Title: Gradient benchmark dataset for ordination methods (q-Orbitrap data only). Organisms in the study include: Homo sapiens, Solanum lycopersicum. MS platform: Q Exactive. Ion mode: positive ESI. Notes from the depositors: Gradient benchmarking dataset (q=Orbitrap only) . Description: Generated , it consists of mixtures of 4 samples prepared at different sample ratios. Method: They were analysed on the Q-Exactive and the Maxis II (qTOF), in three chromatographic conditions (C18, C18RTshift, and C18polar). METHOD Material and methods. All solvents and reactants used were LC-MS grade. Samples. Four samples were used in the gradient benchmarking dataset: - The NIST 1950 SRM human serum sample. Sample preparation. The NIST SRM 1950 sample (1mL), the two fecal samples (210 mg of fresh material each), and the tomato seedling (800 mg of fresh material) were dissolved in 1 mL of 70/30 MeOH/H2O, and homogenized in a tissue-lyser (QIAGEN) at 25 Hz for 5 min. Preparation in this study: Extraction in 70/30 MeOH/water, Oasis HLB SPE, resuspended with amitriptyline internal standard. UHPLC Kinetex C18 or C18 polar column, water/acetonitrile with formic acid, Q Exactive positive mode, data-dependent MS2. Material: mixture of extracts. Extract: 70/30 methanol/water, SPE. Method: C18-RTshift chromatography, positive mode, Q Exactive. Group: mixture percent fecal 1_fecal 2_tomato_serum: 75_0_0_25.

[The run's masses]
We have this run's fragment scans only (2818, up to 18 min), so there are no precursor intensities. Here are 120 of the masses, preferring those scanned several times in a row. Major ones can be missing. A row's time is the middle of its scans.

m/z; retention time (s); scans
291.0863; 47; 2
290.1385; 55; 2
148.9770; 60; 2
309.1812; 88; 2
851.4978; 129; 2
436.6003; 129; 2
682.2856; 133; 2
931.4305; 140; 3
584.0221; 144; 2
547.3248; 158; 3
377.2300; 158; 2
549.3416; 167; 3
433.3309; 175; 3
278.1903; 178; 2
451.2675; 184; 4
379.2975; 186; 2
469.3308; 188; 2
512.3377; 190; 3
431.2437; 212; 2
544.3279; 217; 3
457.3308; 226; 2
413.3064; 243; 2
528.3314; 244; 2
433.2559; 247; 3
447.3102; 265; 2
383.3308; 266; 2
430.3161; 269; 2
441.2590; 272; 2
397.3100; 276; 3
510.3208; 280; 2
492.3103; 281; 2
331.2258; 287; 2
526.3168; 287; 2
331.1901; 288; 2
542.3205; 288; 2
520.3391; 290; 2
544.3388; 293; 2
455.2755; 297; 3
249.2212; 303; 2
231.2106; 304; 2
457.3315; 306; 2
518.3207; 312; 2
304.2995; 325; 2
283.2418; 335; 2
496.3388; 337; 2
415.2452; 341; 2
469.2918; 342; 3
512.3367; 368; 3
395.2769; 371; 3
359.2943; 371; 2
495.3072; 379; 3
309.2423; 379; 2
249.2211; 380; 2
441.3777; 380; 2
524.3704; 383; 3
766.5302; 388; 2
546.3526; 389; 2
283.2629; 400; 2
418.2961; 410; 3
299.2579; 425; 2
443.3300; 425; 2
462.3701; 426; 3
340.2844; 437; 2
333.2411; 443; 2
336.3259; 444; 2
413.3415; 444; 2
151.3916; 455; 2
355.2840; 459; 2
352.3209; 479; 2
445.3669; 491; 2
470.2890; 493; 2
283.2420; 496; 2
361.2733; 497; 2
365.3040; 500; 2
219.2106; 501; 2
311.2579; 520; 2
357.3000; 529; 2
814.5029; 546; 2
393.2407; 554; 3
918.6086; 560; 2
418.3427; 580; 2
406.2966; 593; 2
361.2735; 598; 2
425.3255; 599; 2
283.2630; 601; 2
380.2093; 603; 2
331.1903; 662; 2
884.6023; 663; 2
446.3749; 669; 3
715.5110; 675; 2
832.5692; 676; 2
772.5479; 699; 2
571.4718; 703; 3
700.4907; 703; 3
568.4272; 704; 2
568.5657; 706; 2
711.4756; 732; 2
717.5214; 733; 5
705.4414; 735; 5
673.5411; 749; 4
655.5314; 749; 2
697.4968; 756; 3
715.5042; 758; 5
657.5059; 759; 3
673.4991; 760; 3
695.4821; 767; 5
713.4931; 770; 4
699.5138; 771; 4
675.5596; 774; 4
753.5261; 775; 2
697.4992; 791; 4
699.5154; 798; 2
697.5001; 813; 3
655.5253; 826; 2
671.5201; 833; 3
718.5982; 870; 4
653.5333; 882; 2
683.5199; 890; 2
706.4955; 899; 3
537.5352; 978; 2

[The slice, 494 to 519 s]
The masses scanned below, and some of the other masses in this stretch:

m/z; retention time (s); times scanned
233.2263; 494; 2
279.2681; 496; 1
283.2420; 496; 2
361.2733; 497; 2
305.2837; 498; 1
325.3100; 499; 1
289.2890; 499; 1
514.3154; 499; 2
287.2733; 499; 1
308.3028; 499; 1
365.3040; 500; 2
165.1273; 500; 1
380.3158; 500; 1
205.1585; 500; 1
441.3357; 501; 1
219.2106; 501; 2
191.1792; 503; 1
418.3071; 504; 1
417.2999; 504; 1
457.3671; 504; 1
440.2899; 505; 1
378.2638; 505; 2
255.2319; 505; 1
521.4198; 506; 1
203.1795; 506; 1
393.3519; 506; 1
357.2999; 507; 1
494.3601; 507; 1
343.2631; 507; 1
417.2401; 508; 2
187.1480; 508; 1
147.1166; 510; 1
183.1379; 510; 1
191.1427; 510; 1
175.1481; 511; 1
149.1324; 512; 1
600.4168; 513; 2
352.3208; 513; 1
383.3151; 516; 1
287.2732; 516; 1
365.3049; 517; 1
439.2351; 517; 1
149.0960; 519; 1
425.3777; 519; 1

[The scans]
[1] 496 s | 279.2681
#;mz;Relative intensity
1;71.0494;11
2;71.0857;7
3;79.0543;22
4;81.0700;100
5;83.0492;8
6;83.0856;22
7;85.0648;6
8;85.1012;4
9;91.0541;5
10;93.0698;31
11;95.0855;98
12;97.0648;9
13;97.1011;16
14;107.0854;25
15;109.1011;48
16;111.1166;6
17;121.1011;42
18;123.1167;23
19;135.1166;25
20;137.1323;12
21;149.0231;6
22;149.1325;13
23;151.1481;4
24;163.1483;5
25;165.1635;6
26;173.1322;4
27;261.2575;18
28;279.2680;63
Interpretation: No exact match. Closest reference: FA 20:3 ([M+H]+ 307.2632), shifted by -27.9949 (-CO). Formula C19H34O, [M+H]+. The formula is firmer than the structure.
Annotated peaks:
279.2680 C19H35O+ (precursor)
261.2575 C19H33+ loss of H2O
163.1483 C12H19+
151.1481 C11H19+
149.1325 C11H17+
137.1323 C10H17+
111.1166 C8H15+
109.1011 C8H13+
107.0854 C8H11+
97.1011 C7H13+
97.0648 C6H9O+
95.0855 C7H11+
93.0698 C7H9+
91.0541 C7H7+
85.0648 C5H9O+
83.0856 C6H11+
83.0492 C5H7O+
81.0700 C6H9+
79.0543 C6H7+
71.0857 C5H11+

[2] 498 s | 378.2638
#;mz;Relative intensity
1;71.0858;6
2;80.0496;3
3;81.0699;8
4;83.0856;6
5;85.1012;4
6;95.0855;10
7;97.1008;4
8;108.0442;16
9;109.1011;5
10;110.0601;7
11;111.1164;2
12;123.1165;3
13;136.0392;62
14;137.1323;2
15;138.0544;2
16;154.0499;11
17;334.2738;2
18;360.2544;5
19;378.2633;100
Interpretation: Composition C22H36NO4+; not identified further.
Annotated peaks:
378.2633 C22H36NO4+ (precursor)
154.0499 C7H8NO3+
136.0392 C7H6NO2+
110.0601 C6H8NO+
109.1011 C8H13+
108.0442 C6H6NO+
97.1008 C7H13+
95.0855 C7H11+
85.1012 C6H13+
83.0856 C6H11+
81.0699 C6H9+
80.0496 C5H6N+
71.0858 C5H11+

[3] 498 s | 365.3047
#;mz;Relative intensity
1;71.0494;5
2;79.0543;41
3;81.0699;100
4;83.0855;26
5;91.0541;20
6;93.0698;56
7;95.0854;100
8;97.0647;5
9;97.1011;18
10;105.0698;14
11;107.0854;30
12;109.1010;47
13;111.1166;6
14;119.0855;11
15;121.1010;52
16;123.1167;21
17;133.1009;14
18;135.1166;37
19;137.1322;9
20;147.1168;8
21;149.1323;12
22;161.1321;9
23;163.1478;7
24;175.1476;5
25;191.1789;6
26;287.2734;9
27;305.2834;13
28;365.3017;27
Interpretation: Composition C23H41O3+; not identified further.
Annotated peaks:
365.3017 C23H41O3+ (precursor)
305.2834 C21H37O+ loss of C2H4O2
287.2734 C21H35+ loss of C2H6O3
191.1789 C14H23+
175.1476 C13H19+
163.1478 C12H19+
161.1321 C12H17+
149.1323 C11H17+
147.1168 C11H15+
137.1322 C10H17+
119.0855 C9H11+
111.1166 C8H15+
109.1010 C8H13+
107.0854 C8H11+
105.0698 C8H9+
97.1011 C7H13+
97.0647 C6H9O+
95.0854 C7H11+
93.0698 C7H9+
91.0541 C7H7+
83.0855 C6H11+
81.0699 C6H9+
79.0543 C6H7+
71.0494 C4H7O+

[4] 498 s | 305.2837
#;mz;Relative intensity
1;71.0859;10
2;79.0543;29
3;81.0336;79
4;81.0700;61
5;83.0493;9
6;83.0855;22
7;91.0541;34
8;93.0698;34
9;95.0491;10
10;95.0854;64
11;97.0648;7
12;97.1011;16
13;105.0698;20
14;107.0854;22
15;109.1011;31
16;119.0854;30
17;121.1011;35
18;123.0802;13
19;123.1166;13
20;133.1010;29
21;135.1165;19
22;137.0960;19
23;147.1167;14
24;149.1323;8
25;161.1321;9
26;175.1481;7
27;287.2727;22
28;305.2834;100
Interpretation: Composition C21H37O+; not identified further.
Annotated peaks:
305.2834 C21H37O+ (precursor)
287.2727 C21H35+ loss of H2O
175.1481 C13H19+
161.1321 C12H17+
149.1323 C11H17+
147.1167 C11H15+
137.0960 C9H13O+
123.0802 C8H11O+
119.0854 C9H11+
109.1011 C8H13+
107.0854 C8H11+
105.0698 C8H9+
97.1011 C7H13+
97.0648 C6H9O+
95.0854 C7H11+
95.0491 C6H7O+
93.0698 C7H9+
91.0541 C7H7+
83.0855 C6H11+
83.0493 C5H7O+
81.0700 C6H9+
81.0336 C5H5O+
79.0543 C6H7+
71.0859 C5H11+

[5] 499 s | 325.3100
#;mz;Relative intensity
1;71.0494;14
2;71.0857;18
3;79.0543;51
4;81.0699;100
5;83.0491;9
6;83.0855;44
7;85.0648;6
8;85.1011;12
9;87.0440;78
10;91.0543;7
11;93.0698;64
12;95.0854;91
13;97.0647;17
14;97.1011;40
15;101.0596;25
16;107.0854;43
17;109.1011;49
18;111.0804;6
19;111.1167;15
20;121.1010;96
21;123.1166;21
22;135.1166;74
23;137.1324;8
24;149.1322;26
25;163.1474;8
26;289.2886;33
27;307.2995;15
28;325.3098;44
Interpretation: Tentatively the lipid FA 21:1 (C21H40O2, [M+H]+).
Annotated peaks:
325.3098 C21H41O2+ (precursor)
307.2995 C21H39O+ loss of H2O
289.2886 C21H37+ loss of 2 H2O
163.1474 C12H19+
149.1322 C11H17+
137.1324 C10H17+
111.1167 C8H15+
111.0804 C7H11O+
109.1011 C8H13+
107.0854 C8H11+
101.0596 C5H9O2+
97.1011 C7H13+
97.0647 C6H9O+
95.0854 C7H11+
93.0698 C7H9+
91.0543 C7H7+
87.0440 C4H7O2+
85.1011 C6H13+
85.0648 C5H9O+
83.0855 C6H11+
83.0491 C5H7O+
81.0699 C6H9+
79.0543 C6H7+
71.0857 C5H11+
71.0494 C4H7O+

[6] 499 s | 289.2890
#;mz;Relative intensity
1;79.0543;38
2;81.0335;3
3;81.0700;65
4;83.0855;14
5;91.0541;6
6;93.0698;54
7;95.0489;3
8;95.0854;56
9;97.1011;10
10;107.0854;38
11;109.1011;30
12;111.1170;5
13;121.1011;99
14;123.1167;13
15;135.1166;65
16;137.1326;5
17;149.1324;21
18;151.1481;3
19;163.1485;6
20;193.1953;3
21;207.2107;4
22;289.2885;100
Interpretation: Comes out with scan 5, and the two masses fit one molecule, C21H40O2, as [M+H]+ there and [M+H-2H2O]+ here. So this ion is probably C21H37+.
Candidates for C21H38O [M+H-H2O]+, with the chance of each:
2-ethyl-3-[(2Z,5Z)-heptadeca-2,5-dienyl]oxirane, CCCCCCCCCCCC=CCC=CCC1OC1CC: 7%
CCC=CCC=CCC=CC(O)CCCCCCCCCC (in silico): 6%
14-methylicos-3-en-1-yn-5-ol, C#CC=CC(O)CCCCCCCCC(C)CCCCCC: 4%
19-methylicos-3-en-1-yn-5-ol, C#CC=CC(O)CCCCCCCCCCCCCC(C)C: 3%
none of these: 80%
Annotated peaks:
289.2885 C21H37+ (precursor)
207.2107 C15H27+ loss of C6H10
163.1485 C12H19+
149.1324 C11H17+
137.1326 C10H17+
111.1170 C8H15+
109.1011 C8H13+
107.0854 C8H11+
97.1011 C7H13+
95.0854 C7H11+
93.0698 C7H9+
91.0541 C7H7+
83.0855 C6H11+
81.0700 C6H9+
79.0543 C6H7+

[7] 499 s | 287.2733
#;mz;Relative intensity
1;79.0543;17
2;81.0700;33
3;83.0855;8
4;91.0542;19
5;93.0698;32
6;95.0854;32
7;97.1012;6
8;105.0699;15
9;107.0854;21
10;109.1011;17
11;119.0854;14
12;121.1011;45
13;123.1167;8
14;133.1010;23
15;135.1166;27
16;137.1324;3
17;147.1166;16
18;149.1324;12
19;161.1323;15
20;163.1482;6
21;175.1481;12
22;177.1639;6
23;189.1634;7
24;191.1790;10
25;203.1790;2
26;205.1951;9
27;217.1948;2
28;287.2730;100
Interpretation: Composition C21H35+; not identified further.
Annotated peaks:
287.2730 C21H35+ (precursor)
217.1948 C16H25+ loss of C5H10
205.1951 C15H25+ loss of C6H10
203.1790 C15H23+ loss of C6H12
191.1790 C14H23+ loss of C7H12
189.1634 C14H21+ loss of C7H14
177.1639 C13H21+
175.1481 C13H19+
163.1482 C12H19+
161.1323 C12H17+
149.1324 C11H17+
147.1166 C11H15+
137.1324 C10H17+
119.0854 C9H11+
109.1011 C8H13+
107.0854 C8H11+
105.0699 C8H9+
97.1012 C7H13+
95.0854 C7H11+
93.0698 C7H9+
91.0542 C7H7+
83.0855 C6H11+
81.0700 C6H9+
79.0543 C6H7+

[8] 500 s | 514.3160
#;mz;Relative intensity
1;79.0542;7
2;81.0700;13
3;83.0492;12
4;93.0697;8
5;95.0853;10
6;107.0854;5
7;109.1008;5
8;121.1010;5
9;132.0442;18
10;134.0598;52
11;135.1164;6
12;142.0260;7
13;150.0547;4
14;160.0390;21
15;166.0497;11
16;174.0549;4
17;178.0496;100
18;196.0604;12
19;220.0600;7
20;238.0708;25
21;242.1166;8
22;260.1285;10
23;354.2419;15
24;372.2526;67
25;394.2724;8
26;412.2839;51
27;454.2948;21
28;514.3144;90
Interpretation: Composition C30H44NO6+; not identified further.
Annotated peaks:
514.3144 C30H44NO6+ (precursor)
454.2948 C28H40NO4+ loss of C2H4O2
412.2839 C26H38NO3+
394.2724 C26H36NO2+
372.2526 C23H34NO3+
354.2419 C23H32NO2+
260.1285 C15H18NO3+
242.1166 C15H16NO2+
238.0708 C11H12NO5+
220.0600 C11H10NO4+
196.0604 C9H10NO4+
178.0496 C9H8NO3+
174.0549 C10H8NO2+
166.0497 C8H8NO3+
160.0390 C9H6NO2+
150.0547 C8H8NO2+
134.0598 C8H8NO+
132.0442 C8H6NO+
109.1008 C8H13+
107.0854 C8H11+
95.0853 C7H11+
93.0697 C7H9+
83.0492 C5H7O+
81.0700 C6H9+
79.0542 C6H7+

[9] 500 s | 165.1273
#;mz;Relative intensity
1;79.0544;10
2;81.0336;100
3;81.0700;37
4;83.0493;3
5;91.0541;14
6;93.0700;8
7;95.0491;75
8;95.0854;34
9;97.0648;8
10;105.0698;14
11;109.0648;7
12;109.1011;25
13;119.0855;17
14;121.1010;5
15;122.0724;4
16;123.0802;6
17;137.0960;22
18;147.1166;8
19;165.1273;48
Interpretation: Composition C11H17O+; not identified further.
Annotated peaks:
165.1273 C11H17O+ (precursor)
147.1166 C11H15+ loss of H2O
137.0960 C9H13O+ loss of C2H4
123.0802 C8H11O+ loss of C3H6
119.0855 C9H11+ loss of C2H6O
109.1011 C8H13+ loss of C3H4O
109.0648 C7H9O+ loss of C4H8
105.0698 C8H9+ loss of C3H8O
97.0648 C6H9O+ loss of C5H8
95.0854 C7H11+ loss of C4H6O
95.0491 C6H7O+ loss of C5H10
93.0700 C7H9+ loss of C4H8O
91.0541 C7H7+ loss of C4H10O
81.0700 C6H9+ loss of C5H8O
81.0336 C5H5O+ loss of C6H12
79.0544 C6H7+ loss of C5H10O

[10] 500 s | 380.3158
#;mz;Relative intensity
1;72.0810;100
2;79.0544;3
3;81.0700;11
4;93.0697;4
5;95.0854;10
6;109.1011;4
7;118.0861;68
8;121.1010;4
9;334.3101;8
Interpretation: C23H42NO3+; most likely C23H41NO3 as [M+H]+. No structure assigned.
Annotated peaks:
334.3101 C22H40NO+ loss of CH2O2
118.0861 C5H12NO2+
95.0854 C7H11+
81.0700 C6H9+
72.0810 C4H10N+

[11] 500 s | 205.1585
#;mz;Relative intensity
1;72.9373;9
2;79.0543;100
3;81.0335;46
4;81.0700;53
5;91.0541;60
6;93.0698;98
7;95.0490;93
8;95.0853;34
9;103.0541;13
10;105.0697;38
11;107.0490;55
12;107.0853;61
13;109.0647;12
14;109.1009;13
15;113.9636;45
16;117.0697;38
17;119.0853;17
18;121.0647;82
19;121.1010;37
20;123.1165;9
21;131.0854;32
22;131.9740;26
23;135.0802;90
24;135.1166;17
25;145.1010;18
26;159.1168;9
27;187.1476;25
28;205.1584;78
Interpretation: Composition C14H21O+; not identified further.
Annotated peaks:
205.1584 C14H21O+ (precursor)
187.1476 C14H19+ loss of H2O
159.1168 C12H15+ loss of C2H6O
145.1010 C11H13+ loss of C3H8O
135.0802 C9H11O+ loss of C5H10
131.0854 C10H11+ loss of C4H10O
121.0647 C8H9O+ loss of C6H12
119.0853 C9H11+ loss of C5H10O
117.0697 C9H9+ loss of C5H12O
109.1009 C8H13+ loss of C6H8O
109.0647 C7H9O+ loss of C7H12
107.0853 C8H11+ loss of C6H10O
107.0490 C7H7O+ loss of C7H14
105.0697 C8H9+
103.0541 C8H7+
95.0853 C7H11+
95.0490 C6H7O+
93.0698 C7H9+
91.0541 C7H7+
81.0700 C6H9+
81.0335 C5H5O+
79.0543 C6H7+

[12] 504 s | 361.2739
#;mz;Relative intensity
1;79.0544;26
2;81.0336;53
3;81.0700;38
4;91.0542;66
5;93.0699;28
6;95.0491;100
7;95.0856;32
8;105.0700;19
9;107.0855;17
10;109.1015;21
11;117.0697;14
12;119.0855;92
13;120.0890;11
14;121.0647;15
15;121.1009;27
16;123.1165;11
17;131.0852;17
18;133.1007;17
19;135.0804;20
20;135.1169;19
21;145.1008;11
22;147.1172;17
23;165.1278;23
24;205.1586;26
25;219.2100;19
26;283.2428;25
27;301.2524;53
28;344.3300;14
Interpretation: Composition C23H37O3+; not identified further.
Annotated peaks:
301.2524 C21H33O+ loss of C2H4O2
219.2100 C16H27+
205.1586 C14H21O+
165.1278 C11H17O+
147.1172 C11H15+
145.1008 C11H13+
135.0804 C9H11O+
131.0852 C10H11+
121.0647 C8H9O+
119.0855 C9H11+
117.0697 C9H9+
109.1015 C8H13+
107.0855 C8H11+
105.0700 C8H9+
95.0856 C7H11+
95.0491 C6H7O+
93.0699 C7H9+
91.0542 C7H7+
81.0700 C6H9+
81.0336 C5H5O+
79.0544 C6H7+

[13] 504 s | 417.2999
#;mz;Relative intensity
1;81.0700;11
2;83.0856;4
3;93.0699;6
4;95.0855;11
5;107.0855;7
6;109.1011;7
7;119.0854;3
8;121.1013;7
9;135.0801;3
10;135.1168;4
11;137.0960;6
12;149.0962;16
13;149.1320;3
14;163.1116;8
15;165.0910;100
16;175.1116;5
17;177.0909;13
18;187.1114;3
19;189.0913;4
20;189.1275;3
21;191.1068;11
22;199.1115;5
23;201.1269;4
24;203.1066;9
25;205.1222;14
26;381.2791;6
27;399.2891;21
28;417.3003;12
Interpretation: Composition C26H41O4+; not identified further. Class: Prenol lipids.
Annotated peaks:
417.3003 C26H41O4+ (precursor)
399.2891 C26H39O3+ loss of H2O
381.2791 C26H37O2+ loss of 2 H2O
205.1222 C13H17O2+
203.1066 C13H15O2+
199.1115 C14H15O+
191.1068 C12H15O2+
189.0913 C12H13O2+
177.0909 C11H13O2+
175.1116 C12H15O+
165.0910 C10H13O2+
163.1116 C11H15O+
149.0962 C10H13O+
137.0960 C9H13O+
109.1011 C8H13+
107.0855 C8H11+
95.0855 C7H11+
93.0699 C7H9+
83.0856 C6H11+
81.0700 C6H9+

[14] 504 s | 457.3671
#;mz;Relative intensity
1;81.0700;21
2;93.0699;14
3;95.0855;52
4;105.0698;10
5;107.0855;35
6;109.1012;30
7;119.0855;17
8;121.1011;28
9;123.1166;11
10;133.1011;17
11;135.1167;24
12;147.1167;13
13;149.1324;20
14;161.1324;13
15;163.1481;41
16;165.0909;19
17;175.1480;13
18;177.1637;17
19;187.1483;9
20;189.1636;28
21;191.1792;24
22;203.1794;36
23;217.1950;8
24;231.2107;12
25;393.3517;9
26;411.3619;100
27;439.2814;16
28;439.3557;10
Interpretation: C30H49O3+; most likely C30H48O3 as [M+H]+. No structure assigned. Class: Prenol lipids.
Annotated peaks:
439.3557 C30H47O2+ loss of H2O
411.3619 C29H47O+ loss of CH2O2
393.3517 C29H45+ loss of CH2O2 + H2O
231.2107 C17H27+
217.1950 C16H25+
203.1794 C15H23+
191.1792 C14H23+
189.1636 C14H21+
187.1483 C14H19+
177.1637 C13H21+
175.1480 C13H19+
165.0909 C10H13O2+
163.1481 C12H19+
161.1324 C12H17+
149.1324 C11H17+
147.1167 C11H15+
119.0855 C9H11+
109.1012 C8H13+
107.0855 C8H11+
105.0698 C8H9+
95.0855 C7H11+
93.0699 C7H9+
81.0700 C6H9+

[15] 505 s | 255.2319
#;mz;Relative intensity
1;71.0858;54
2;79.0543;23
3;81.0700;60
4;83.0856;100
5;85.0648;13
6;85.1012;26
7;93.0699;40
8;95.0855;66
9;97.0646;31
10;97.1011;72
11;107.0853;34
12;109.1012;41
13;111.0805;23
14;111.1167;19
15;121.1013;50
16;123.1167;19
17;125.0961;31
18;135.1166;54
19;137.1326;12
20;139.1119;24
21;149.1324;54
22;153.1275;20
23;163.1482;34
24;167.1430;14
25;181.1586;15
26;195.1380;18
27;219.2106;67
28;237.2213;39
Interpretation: Composition C16H31O2+; not identified further.
Annotated peaks:
237.2213 C16H29O+ loss of H2O
219.2106 C16H27+ loss of 2 H2O
181.1586 C12H21O+ loss of C4H10O
167.1430 C11H19O+ loss of C5H12O
153.1275 C10H17O+
139.1119 C9H15O+
137.1326 C10H17+
125.0961 C8H13O+
111.1167 C8H15+
111.0805 C7H11O+
109.1012 C8H13+
107.0853 C8H11+
97.1011 C7H13+
97.0646 C6H9O+
95.0855 C7H11+
93.0699 C7H9+
85.1012 C6H13+
85.0648 C5H9O+
83.0856 C6H11+
81.0700 C6H9+
79.0543 C6H7+
71.0858 C5H11+

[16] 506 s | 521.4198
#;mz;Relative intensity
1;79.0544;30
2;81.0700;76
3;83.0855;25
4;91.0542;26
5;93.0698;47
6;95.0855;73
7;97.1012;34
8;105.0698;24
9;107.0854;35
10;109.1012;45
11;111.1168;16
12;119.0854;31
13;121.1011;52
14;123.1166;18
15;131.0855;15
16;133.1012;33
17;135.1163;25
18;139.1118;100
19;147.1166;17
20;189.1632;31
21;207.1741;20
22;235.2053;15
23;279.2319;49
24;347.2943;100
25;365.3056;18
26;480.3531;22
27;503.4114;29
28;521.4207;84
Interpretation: Composition C32H57O5+; not identified further.
Annotated peaks:
521.4207 C32H57O5+ (precursor)
365.3056 C23H41O3+
347.2943 C23H39O2+
279.2319 C18H31O2+
235.2053 C16H27O+
207.1741 C14H23O+
189.1632 C14H21+
147.1166 C11H15+
139.1118 C9H15O+
131.0855 C10H11+
119.0854 C9H11+
111.1168 C8H15+
109.1012 C8H13+
107.0854 C8H11+
105.0698 C8H9+
97.1012 C7H13+
95.0855 C7H11+
93.0698 C7H9+
91.0542 C7H7+
83.0855 C6H11+
81.0700 C6H9+
79.0544 C6H7+

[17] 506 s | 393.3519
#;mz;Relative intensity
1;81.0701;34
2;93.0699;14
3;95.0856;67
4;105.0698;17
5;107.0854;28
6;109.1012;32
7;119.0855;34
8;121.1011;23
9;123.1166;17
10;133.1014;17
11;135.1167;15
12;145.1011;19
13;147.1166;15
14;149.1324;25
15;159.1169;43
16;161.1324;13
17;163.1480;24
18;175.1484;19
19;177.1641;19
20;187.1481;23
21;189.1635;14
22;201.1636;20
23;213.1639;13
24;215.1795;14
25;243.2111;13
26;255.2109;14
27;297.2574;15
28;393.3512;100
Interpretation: Best ion formula, uncertain: C29H45+.
Candidates for C29H44 [M+H]+, with the chance of each:
Cc1ccc2c(c1C)CCC1C2(C)CCC2C3(C)CCCC(C)(C)C3CCC12C: 12%
none of these: 88%
Annotated peaks:
393.3512 C29H45+ (precursor)
297.2574 C22H33+ loss of C7H12
255.2109 C19H27+
243.2111 C18H27+
215.1795 C16H23+
213.1639 C16H21+
201.1636 C15H21+
189.1635 C14H21+
187.1481 C14H19+
177.1641 C13H21+
175.1484 C13H19+
163.1480 C12H19+
161.1324 C12H17+
159.1169 C12H15+
149.1324 C11H17+
147.1166 C11H15+
145.1011 C11H13+
119.0855 C9H11+
109.1012 C8H13+
107.0854 C8H11+
105.0698 C8H9+
95.0856 C7H11+
93.0699 C7H9+
81.0701 C6H9+

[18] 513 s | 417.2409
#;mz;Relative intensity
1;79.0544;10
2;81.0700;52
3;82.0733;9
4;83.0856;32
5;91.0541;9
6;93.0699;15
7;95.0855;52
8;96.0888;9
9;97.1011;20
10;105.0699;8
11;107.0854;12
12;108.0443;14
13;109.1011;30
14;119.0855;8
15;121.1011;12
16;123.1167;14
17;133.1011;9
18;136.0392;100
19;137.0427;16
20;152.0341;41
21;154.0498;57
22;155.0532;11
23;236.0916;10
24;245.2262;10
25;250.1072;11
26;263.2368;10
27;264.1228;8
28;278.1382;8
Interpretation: By mass alone: 154.0498 C7H8NO3+, 119.0855 C9H11+, 109.1011 C8H13+, 108.0443 C6H6NO+, 107.0854 C8H11+, 105.0699 C8H9+, 97.1011 C7H13+, 95.0855 C7H11+, 93.0699 C7H9+, 91.0541 C7H7+, 83.0856 C6H11+, 81.0700 C6H9+, 79.0544 C6H7+. Ranked ion formulas (unconfirmed): C20H37N2O5S+ 0.08.

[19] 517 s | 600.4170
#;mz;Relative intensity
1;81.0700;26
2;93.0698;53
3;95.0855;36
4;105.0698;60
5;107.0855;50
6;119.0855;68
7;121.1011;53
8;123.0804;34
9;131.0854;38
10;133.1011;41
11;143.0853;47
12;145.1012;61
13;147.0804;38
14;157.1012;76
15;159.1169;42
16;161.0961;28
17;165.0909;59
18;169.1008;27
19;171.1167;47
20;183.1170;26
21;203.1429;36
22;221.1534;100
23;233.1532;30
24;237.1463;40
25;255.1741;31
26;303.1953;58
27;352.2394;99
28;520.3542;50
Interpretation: By mass alone: 171.1167 C13H15+, 169.1008 C13H13+, 165.0909 C10H13O2+, 159.1169 C12H15+, 157.1012 C12H13+, 145.1012 C11H13+, 143.0853 C11H11+, 131.0854 C10H11+, 123.0804 C8H11O+, 119.0855 C9H11+, 107.0855 C8H11+, 105.0698 C8H9+, 95.0855 C7H11+, 93.0698 C7H9+, 81.0700 C6H9+. Ranked ion formulas (unconfirmed): C36H59NO4P+ 0.24.

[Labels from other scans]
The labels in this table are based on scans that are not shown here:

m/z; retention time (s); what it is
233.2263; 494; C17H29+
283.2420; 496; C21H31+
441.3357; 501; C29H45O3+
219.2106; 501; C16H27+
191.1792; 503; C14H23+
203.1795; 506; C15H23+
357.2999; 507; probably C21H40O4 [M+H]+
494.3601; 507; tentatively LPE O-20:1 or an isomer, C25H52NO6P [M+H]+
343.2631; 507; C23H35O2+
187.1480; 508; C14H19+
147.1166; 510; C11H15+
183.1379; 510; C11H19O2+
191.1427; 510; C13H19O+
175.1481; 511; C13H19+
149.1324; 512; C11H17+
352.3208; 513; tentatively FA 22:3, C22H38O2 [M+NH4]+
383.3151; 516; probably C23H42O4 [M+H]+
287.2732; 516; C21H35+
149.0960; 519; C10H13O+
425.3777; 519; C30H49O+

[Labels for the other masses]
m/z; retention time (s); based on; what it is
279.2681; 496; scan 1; probably C19H34O [M+H]+
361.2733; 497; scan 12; C23H37O3+
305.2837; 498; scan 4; C21H37O+
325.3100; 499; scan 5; tentatively FA 21:1, C21H40O2 [M+H]+
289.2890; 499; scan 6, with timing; probably [M+H-2H2O]+ of the molecule that gives 325.3100 (tentatively FA 21:1)
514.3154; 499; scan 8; C30H44NO6+
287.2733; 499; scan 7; C21H35+
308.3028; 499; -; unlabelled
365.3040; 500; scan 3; C23H41O3+
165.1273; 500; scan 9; C11H17O+
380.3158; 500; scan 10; probably C23H41NO3 [M+H]+
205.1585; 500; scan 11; C14H21O+
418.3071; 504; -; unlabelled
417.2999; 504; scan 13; C26H41O4+
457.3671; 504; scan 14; probably C30H48O3 [M+H]+
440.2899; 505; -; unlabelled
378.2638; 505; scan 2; C22H36NO4+
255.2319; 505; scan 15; C16H31O2+
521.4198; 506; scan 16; C32H57O5+
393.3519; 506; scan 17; tentatively C29H45+
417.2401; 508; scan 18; unlabelled
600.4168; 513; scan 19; unlabelled
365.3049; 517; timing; probably [M+H-H2O]+ of the molecule that gives 383.3151 (C23H42O4)
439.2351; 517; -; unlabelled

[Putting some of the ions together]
- At 499 s, 2 masses probably come from one molecule, tentatively FA 21:1 (C21H40O2): 325.3100 [M+H]+ and 289.2890 [M+H-2H2O]+.
- At 516 s, 2 masses probably come from one molecule, C23H42O4: 383.3151 [M+H]+ and 365.3049 [M+H-H2O]+.